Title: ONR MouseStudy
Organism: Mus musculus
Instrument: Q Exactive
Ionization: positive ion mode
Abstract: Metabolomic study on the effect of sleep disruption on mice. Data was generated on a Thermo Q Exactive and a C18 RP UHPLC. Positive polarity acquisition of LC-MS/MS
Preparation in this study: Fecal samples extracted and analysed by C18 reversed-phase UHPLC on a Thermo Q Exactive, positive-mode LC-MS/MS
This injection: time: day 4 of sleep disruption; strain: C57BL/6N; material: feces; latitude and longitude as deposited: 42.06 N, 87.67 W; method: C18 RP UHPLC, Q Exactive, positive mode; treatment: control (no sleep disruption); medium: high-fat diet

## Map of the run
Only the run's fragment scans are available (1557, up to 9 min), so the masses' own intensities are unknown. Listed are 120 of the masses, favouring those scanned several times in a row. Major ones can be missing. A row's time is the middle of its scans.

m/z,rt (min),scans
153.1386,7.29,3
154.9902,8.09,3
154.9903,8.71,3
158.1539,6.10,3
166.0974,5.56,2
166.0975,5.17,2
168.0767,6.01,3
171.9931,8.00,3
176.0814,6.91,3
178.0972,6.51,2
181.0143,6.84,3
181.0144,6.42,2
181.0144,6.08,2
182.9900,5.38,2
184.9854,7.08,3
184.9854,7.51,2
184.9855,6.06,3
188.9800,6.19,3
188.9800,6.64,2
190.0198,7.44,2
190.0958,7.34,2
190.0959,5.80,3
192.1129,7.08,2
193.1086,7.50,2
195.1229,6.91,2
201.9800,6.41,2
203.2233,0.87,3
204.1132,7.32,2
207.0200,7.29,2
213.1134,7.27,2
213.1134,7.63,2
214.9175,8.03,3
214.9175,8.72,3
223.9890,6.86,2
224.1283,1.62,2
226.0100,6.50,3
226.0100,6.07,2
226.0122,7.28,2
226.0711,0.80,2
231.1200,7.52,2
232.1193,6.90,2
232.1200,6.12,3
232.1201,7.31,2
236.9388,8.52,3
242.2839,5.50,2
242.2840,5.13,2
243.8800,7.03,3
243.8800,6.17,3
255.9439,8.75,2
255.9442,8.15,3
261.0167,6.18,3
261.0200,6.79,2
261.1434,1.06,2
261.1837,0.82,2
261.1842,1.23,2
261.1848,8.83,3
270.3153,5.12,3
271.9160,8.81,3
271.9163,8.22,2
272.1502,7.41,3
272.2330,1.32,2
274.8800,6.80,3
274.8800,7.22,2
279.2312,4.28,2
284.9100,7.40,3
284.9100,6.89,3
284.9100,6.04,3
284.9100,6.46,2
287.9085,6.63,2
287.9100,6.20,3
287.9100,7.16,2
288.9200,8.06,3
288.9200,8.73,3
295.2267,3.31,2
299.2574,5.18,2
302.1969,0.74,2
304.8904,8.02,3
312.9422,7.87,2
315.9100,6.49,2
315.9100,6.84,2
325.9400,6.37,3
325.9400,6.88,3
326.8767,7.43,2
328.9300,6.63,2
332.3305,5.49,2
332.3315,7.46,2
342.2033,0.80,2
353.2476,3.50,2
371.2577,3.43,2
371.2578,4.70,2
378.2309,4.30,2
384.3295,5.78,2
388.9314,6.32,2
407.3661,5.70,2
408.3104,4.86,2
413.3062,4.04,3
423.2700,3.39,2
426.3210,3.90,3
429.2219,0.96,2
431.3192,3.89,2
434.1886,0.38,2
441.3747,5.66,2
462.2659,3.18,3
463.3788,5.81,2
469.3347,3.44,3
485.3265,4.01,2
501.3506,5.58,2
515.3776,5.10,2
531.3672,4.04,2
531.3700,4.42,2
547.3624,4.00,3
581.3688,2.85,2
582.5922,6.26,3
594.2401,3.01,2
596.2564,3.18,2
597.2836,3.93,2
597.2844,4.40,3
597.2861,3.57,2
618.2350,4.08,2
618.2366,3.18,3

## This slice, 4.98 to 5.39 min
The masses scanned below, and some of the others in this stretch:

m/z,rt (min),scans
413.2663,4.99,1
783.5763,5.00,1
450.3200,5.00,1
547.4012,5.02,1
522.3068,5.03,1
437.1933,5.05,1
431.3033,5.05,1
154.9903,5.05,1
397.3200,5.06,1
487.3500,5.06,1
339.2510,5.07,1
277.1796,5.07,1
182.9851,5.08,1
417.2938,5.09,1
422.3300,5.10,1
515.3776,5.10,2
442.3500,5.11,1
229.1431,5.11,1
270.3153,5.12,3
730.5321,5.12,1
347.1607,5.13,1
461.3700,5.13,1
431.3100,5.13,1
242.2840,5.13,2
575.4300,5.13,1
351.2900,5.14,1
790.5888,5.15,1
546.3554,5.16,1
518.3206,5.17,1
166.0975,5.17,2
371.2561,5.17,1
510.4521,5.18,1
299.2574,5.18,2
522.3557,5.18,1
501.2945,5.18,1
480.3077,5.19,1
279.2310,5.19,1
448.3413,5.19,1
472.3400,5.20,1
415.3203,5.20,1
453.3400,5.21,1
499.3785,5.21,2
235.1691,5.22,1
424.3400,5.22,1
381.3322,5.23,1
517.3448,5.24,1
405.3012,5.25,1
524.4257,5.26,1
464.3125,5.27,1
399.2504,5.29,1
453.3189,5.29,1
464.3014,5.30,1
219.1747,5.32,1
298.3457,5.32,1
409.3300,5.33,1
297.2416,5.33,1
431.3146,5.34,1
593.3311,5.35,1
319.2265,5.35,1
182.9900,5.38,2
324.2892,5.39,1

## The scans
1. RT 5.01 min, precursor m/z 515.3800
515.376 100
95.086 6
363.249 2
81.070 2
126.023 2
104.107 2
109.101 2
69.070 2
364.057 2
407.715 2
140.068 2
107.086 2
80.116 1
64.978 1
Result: Low-mass fragments fit 109.101 C8H13+, 107.086 C8H11+, 104.107 C5H14NO+, 95.086 C7H11+, 81.070 C6H9+, 69.070 C5H9+. Possible markers: 104.107 (choline).

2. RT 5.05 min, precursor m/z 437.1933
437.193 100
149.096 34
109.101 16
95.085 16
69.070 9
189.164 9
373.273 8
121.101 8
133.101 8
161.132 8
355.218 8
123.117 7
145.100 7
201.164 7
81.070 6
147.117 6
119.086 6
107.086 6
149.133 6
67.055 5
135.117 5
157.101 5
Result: Ion formula probably C24H30NaO6+. This scan alone may not settle the call. Confidence 0.66.
Peak formulas, by exact mass:
m/z 67.055 C5H7+
m/z 69.070 C5H9+
m/z 81.070 C6H9+
m/z 95.085 C7H11+
m/z 107.086 C8H11+
m/z 109.101 C8H13+
m/z 119.086 C9H11+
m/z 121.101 C9H13+
m/z 123.117 C9H15+
m/z 133.101 C10H13+
m/z 135.117 C10H15+
m/z 145.100 C11H13+
m/z 147.117 C11H15+
m/z 149.096 C10H13O+
m/z 149.133 C11H17+
m/z 157.101 C12H13+
m/z 161.132 C12H17+
m/z 189.164 C14H21+
m/z 201.164 C15H21+
m/z 437.193 C24H30NaO6+ precursor

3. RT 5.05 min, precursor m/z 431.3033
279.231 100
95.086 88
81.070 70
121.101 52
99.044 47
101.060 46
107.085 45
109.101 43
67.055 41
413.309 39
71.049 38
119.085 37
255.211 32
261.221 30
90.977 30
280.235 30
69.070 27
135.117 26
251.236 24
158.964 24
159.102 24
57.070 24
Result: Low-mass fragments fit 135.117 C10H15+, 121.101 C9H13+, 109.101 C8H13+, 107.085 C8H11+, 95.086 C7H11+, 81.070 C6H9+, 69.070 C5H9+, 67.055 C5H7+, 57.070 C4H9+.

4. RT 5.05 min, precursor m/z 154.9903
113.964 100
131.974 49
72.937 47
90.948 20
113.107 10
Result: Reads as inorganic or metal-containing ion. Confidence 0.80.

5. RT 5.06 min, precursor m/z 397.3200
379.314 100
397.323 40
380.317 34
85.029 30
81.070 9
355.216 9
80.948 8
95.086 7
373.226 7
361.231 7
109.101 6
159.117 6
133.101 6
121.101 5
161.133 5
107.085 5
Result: Low-mass fragments fit 161.133 C12H17+, 159.117 C12H15+, 133.101 C10H13+, 121.101 C9H13+, 109.101 C8H13+, 95.086 C7H11+, 85.029 C4H5O2+, 81.070 C6H9+. Ranked ion formulas (unconfirmed): C26H41N2O+ 0.15.

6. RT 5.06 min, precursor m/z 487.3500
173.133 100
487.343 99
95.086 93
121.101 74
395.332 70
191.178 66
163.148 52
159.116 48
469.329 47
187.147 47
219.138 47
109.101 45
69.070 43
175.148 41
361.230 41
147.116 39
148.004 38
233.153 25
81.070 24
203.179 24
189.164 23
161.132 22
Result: Low-mass fragments fit 173.133 C13H17+, 161.132 C12H17+, 121.101 C9H13+, 95.086 C7H11+, 81.070 C6H9+, 69.070 C5H9+.

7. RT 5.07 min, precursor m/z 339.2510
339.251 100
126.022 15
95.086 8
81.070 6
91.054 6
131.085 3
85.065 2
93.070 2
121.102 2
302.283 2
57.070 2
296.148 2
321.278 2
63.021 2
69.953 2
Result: Ion formula probably C18H36NaO4+. Confidence 0.79.
Peak formulas, by exact mass:
m/z 57.070 C4H9+
m/z 81.070 C6H9+
m/z 85.065 C5H9O+
m/z 91.054 C7H7+
m/z 93.070 C7H9+
m/z 95.086 C7H11+
m/z 121.102 C9H13+
m/z 131.085 C10H11+
m/z 339.251 C18H36NaO4+ precursor

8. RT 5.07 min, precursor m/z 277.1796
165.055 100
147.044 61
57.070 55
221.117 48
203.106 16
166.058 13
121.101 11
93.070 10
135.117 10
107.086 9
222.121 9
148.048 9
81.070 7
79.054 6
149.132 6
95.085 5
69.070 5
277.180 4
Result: [M+H]+ of C17H24O3; best candidate, uncertain: 3,5-Di-tert-butyl-4-hydroxycinnamic acid, (E)-, CC(C)(C)c1cc(C=CC(=O)O)cc(C(C)(C)C)c1O. Confidence 0.69.
Candidates for C17H24O3 [M+H]+, with the chance of each:
69% 3,5-Di-tert-butyl-4-hydroxycinnamic acid, (E)-, CC(C)(C)c1cc(C=CC(=O)O)cc(C(C)(C)C)c1O
4% 6,8-ditert-butyl-2-hydroxy-2,3-dihydrochromen-4-one, CC(C)(C)c1cc2c(c(C(C)(C)C)c1)OC(O)CC2=O
27% other
Peak formulas, by exact mass:
m/z 57.070 C4H9+
m/z 69.070 C5H9+
m/z 79.054 C6H7+
m/z 81.070 C6H9+
m/z 93.070 C7H9+
m/z 95.085 C7H11+
m/z 107.086 C8H11+
m/z 121.101 C9H13+
m/z 135.117 C10H15+
m/z 147.044 C9H7O2+
m/z 149.132 C11H17+
m/z 165.055 C9H9O3+
m/z 203.106 C13H15O2+ (loss of C4H10O)
m/z 221.117 C13H17O3+ (loss of C4H8)
m/z 277.180 C17H25O3+ precursor

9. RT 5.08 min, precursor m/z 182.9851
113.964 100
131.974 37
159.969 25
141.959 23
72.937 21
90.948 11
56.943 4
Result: Reads as inorganic or metal-containing ion. Confidence 0.80.

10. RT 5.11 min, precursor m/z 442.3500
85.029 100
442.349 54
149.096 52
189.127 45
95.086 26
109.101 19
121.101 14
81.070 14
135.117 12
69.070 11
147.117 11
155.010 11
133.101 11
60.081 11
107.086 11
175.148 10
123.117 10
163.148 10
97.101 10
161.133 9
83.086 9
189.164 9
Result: [M+H]+ of CAR 18:1;O, C25H47NO5 (rule-based lipid annotation).
Peak formulas, by exact mass:
m/z 60.081 C3H10N+
m/z 69.070 C5H9+
m/z 81.070 C6H9+
m/z 83.086 C6H11+
m/z 85.029 C4H5O2+
m/z 95.086 C7H11+
m/z 97.101 C7H13+
m/z 107.086 C8H11+
m/z 109.101 C8H13+
m/z 121.101 C9H13+
m/z 123.117 C9H15+
m/z 133.101 C10H13+
m/z 135.117 C10H15+
m/z 147.117 C11H15+
m/z 149.096 C10H13O+
m/z 161.133 C12H17+
m/z 163.148 C12H19+
m/z 175.148 C13H19+
m/z 189.127 C13H17O+
m/z 189.164 C14H21+
m/z 442.349 C25H48NO5+ precursor

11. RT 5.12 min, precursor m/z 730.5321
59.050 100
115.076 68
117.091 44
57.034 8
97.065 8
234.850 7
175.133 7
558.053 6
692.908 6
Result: Ion formula probably C36H76NO13+. Confidence 0.67.
Candidates for C36H72O13 [M+NH4]+, with the chance of each:
12% CC(O)COC(C)COC(C)COC(C)COC(C)COC(C)COC(C)COC(C)COC(C)COC(C)COC(C)COCC1CO1 (in silico)
88% other
Peak formulas, by exact mass:
m/z 57.034 C3H5O+
m/z 59.050 C3H7O+
m/z 97.065 C6H9O+
m/z 115.076 C6H11O2+
m/z 117.091 C6H13O2+
m/z 175.133 C9H19O3+

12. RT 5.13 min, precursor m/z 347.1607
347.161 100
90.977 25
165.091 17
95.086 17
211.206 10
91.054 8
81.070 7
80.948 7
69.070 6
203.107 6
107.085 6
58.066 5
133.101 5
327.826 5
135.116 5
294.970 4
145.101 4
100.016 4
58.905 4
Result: Ion formula probably C18H23N2O5+. The call may need more than this one scan. Confidence 0.53.
Peak formulas, by exact mass:
m/z 58.066 C3H8N+
m/z 69.070 C5H9+
m/z 81.070 C6H9+
m/z 91.054 C7H7+
m/z 95.086 C7H11+
m/z 107.085 C8H11+
m/z 133.101 C10H13+
m/z 135.116 C10H15+
m/z 145.101 C11H13+
m/z 165.091 C10H13O2+
m/z 203.107 C13H15O2+
m/z 347.161 C18H23N2O5+ precursor

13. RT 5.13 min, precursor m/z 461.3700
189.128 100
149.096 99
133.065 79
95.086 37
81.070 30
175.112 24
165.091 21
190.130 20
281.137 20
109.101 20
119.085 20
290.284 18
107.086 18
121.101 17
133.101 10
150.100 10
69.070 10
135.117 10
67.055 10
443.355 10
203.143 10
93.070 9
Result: Low-mass fragments fit 135.117 C10H15+, 133.101 C10H13+, 121.101 C9H13+, 119.085 C9H11+, 109.101 C8H13+, 107.086 C8H11+, 95.086 C7H11+, 93.070 C7H9+, 81.070 C6H9+, 69.070 C5H9+, 67.055 C5H7+. Ranked ion formulas (unconfirmed): C28H49N2O3+ 0.14.

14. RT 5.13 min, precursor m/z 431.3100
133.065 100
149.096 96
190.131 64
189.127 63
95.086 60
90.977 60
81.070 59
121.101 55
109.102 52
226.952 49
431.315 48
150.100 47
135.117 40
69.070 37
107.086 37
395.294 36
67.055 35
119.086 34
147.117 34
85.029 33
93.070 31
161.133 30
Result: Likely formula C22H42N2O6 ([M+H]+, ion C22H43N2O6+). This scan alone may not settle the call. Confidence 0.89.
Peak formulas, by exact mass:
m/z 67.055 C5H7+
m/z 69.070 C5H9+
m/z 81.070 C6H9+
m/z 85.029 C4H5O2+
m/z 93.070 C7H9+
m/z 95.086 C7H11+
m/z 107.086 C8H11+
m/z 109.102 C8H13+
m/z 119.086 C9H11+
m/z 121.101 C9H13+
m/z 133.065 C9H9O+
m/z 135.117 C10H15+
m/z 147.117 C11H15+
m/z 149.096 C10H13O+
m/z 161.133 C12H17+
m/z 189.127 C13H17O+
m/z 395.294 C22H39N2O4+ (loss of 2 H2O)
m/z 431.315 C22H43N2O6+ precursor

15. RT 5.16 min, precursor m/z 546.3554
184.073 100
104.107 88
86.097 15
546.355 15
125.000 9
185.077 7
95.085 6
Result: LPC 20:3, C28H52NO7P, [M+H]+; lysophosphatidylcholine by its class-specific fragments.
Peak formulas, by exact mass:
m/z 86.097 C5H12N+
m/z 95.085 C7H11+
m/z 104.107 C5H14NO+
m/z 125.000 C2H6O4P+
m/z 184.073 C5H15NO4P+
m/z 546.355 C28H53NO7P+ precursor

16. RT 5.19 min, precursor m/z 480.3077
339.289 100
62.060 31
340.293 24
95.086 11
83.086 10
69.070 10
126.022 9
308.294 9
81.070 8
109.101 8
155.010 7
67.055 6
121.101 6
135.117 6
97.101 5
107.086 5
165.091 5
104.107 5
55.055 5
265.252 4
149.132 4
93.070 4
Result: Appears at about the same time as scan 10, and together they fit one molecule, C25H47NO5, as [M+H]+ there and [M+K]+ here. Going by this scan only: Level 3: LPE 18:1 | C23H46NO7P | [M+H]+. Double-bond position and branching are not determined.
Peak formulas, by exact mass:
m/z 55.055 C4H7+
m/z 62.060 C2H8NO+
m/z 67.055 C5H7+
m/z 69.070 C5H9+
m/z 81.070 C6H9+
m/z 83.086 C6H11+
m/z 93.070 C7H9+
m/z 95.086 C7H11+
m/z 97.101 C7H13+
m/z 107.086 C8H11+
m/z 109.101 C8H13+
m/z 121.101 C9H13+
m/z 135.117 C10H15+
m/z 149.132 C11H17+
m/z 155.010 C3H8O5P+
m/z 165.091 C10H13O2+
m/z 265.252 C18H33O+
m/z 308.294 C20H38NO+
m/z 339.289 C21H39O3+

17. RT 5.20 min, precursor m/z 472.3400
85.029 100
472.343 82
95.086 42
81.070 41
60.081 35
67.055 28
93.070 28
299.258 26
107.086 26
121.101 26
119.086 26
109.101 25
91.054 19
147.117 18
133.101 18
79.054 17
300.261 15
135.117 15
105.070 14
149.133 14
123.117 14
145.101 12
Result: The ion is C29H46NO4+. Confidence 1.00. Likely class: Fatty Acyls.
Peak formulas, by exact mass:
m/z 60.081 C3H10N+
m/z 67.055 C5H7+
m/z 79.054 C6H7+
m/z 81.070 C6H9+
m/z 85.029 C4H5O2+
m/z 91.054 C7H7+
m/z 93.070 C7H9+
m/z 95.086 C7H11+
m/z 105.070 C8H9+
m/z 107.086 C8H11+
m/z 109.101 C8H13+
m/z 119.086 C9H11+
m/z 121.101 C9H13+
m/z 123.117 C9H15+
m/z 133.101 C10H13+
m/z 135.117 C10H15+
m/z 145.101 C11H13+
m/z 147.117 C11H15+
m/z 149.133 C11H17+
m/z 299.258 C18H35O3+
m/z 472.343 C29H46NO4+ precursor

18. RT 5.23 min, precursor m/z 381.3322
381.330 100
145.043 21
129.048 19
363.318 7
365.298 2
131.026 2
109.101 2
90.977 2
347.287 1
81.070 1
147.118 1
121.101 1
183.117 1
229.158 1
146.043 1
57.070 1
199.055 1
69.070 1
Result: Low-mass fragments fit 147.118 C11H15+, 121.101 C9H13+, 109.101 C8H13+, 81.070 C6H9+.

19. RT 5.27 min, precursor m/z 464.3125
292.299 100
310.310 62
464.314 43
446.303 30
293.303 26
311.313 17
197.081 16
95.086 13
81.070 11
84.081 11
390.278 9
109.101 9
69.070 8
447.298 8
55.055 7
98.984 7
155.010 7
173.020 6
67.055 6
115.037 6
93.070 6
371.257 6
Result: Likely formula C23H46NO6P ([M+H]+, ion C23H47NO6P+). Confidence 0.96.
Candidates for C23H46NO6P [M+H]+, with the chance of each:
13% CCCCCC=CCC=CCCCCCCCCNCCOP(=O)(O)OCC(O)CO (in silico)
87% other
Peak formulas, by exact mass:
m/z 55.055 C4H7+
m/z 67.055 C5H7+
m/z 69.070 C5H9+
m/z 81.070 C6H9+
m/z 84.081 C5H10N+
m/z 93.070 C7H9+
m/z 95.086 C7H11+
m/z 98.984 H4O4P+
m/z 109.101 C8H13+
m/z 155.010 C3H8O5P+
m/z 173.020 C3H10O6P+
m/z 292.299 C20H38N+
m/z 310.310 C20H40NO+
m/z 371.257 C17H40O6P+ (loss of C6H7N)
m/z 390.278 C20H41NO4P+ (loss of C3H6O2)
m/z 446.303 C23H45NO5P+ (loss of H2O)
m/z 464.314 C23H47NO6P+ precursor

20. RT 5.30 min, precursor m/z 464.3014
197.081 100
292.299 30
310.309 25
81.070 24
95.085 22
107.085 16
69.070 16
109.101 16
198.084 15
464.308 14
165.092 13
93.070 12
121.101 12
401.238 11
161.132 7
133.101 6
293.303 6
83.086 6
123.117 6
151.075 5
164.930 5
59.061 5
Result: The ion is C26H42NO6+. Confidence 0.94.
Peak formulas, by exact mass:
m/z 69.070 C5H9+
m/z 81.070 C6H9+
m/z 83.086 C6H11+
m/z 93.070 C7H9+
m/z 95.085 C7H11+
m/z 107.085 C8H11+
m/z 109.101 C8H13+
m/z 121.101 C9H13+
m/z 123.117 C9H15+
m/z 133.101 C10H13+
m/z 151.075 C9H11O2+
m/z 161.132 C12H17+
m/z 165.092 C10H13O2+
m/z 197.081 C10H13O4+
m/z 292.299 C20H38N+

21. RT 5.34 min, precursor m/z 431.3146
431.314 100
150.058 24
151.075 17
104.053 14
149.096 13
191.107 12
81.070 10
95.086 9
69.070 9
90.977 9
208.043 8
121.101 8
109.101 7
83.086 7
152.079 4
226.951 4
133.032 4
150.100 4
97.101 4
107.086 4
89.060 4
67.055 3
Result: The ion is C25H44NaO4+. Another ion of the same compound would help confirm this. Confidence 0.97.
Peak formulas, by exact mass:
m/z 67.055 C5H7+
m/z 69.070 C5H9+
m/z 81.070 C6H9+
m/z 83.086 C6H11+
m/z 95.086 C7H11+
m/z 97.101 C7H13+
m/z 107.086 C8H11+
m/z 109.101 C8H13+
m/z 121.101 C9H13+
m/z 149.096 C10H13O+
m/z 151.075 C9H11O2+
m/z 191.107 C12H15O2+
m/z 431.314 C25H44NaO4+ precursor

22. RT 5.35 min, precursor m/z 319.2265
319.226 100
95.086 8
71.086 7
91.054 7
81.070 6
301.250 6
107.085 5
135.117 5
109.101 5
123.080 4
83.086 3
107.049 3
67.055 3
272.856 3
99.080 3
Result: The ion is C18H32NaO3+. Another ion of the same compound would help confirm this. Confidence 0.95.
Peak formulas, by exact mass:
m/z 67.055 C5H7+
m/z 71.086 C5H11+
m/z 81.070 C6H9+
m/z 83.086 C6H11+
m/z 91.054 C7H7+
m/z 95.086 C7H11+
m/z 99.080 C6H11O+
m/z 107.049 C7H7O+
m/z 107.085 C8H11+
m/z 109.101 C8H13+
m/z 123.080 C8H11O+
m/z 135.117 C10H15+
m/z 319.226 C18H32NaO3+ precursor

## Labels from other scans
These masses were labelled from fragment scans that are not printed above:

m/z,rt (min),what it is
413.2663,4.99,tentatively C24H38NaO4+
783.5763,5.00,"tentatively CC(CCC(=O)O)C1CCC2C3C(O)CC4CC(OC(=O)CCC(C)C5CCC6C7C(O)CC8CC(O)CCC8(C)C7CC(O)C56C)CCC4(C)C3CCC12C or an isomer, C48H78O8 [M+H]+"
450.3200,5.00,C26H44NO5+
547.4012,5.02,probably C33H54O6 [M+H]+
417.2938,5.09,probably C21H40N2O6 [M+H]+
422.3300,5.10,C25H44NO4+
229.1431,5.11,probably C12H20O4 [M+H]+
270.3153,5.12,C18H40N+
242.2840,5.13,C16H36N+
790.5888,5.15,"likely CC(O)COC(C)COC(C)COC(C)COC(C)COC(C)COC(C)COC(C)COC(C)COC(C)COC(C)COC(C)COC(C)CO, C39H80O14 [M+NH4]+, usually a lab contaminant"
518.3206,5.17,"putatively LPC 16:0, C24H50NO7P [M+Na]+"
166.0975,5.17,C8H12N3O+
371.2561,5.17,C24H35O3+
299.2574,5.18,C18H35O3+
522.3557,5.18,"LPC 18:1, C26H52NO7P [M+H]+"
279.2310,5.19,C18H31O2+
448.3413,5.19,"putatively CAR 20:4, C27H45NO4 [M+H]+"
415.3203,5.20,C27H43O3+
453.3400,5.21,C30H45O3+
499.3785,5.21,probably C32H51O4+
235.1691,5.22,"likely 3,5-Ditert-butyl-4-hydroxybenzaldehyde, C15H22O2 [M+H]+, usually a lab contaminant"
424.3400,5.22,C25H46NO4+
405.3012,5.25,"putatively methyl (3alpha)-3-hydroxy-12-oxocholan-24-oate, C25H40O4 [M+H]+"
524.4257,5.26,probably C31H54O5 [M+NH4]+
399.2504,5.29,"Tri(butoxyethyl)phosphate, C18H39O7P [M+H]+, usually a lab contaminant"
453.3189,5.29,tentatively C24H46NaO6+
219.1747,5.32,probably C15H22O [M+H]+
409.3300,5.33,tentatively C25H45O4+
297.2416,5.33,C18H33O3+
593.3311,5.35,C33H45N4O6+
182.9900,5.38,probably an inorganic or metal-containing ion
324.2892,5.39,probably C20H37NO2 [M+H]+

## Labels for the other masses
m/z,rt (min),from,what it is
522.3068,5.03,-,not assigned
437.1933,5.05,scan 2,tentatively C24H30NaO6+
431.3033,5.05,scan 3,not assigned
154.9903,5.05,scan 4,probably an inorganic or metal-containing ion
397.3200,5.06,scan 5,not assigned
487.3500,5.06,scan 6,not assigned
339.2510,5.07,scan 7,tentatively C18H36NaO4+
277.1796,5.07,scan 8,"tentatively 3,5-Di-tert-butyl-4-hydroxycinnamic acid, (E)-, C17H24O3 [M+H]+, usually a lab contaminant"
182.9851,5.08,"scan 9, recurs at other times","probably an inorganic or metal-containing ion (perhaps background, or a peak's tail)"
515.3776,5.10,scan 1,not assigned
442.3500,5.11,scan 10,"CAR 18:1;O, C25H47NO5 [M+H]+"
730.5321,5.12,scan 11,tentatively C36H76NO13+
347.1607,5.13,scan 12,tentatively C18H23N2O5+
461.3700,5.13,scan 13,not assigned
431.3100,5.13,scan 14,probably C22H42N2O6 [M+H]+
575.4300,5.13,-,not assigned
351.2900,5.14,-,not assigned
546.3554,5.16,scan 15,"LPC 20:3, C28H52NO7P [M+H]+"
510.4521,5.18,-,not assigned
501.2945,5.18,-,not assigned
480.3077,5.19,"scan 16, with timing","LPE 18:1, C23H46NO7P [M+H]+, though it may just be [M+K]+ of the molecule that gives 442.3500 (CAR 18:1;O)"
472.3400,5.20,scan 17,C29H46NO4+
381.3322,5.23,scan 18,not assigned
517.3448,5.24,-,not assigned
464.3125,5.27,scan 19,probably C23H46NO6P [M+H]+
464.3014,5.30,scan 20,C26H42NO6+
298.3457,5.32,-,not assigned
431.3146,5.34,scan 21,probably C25H44NaO4+
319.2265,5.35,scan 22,probably C18H32NaO3+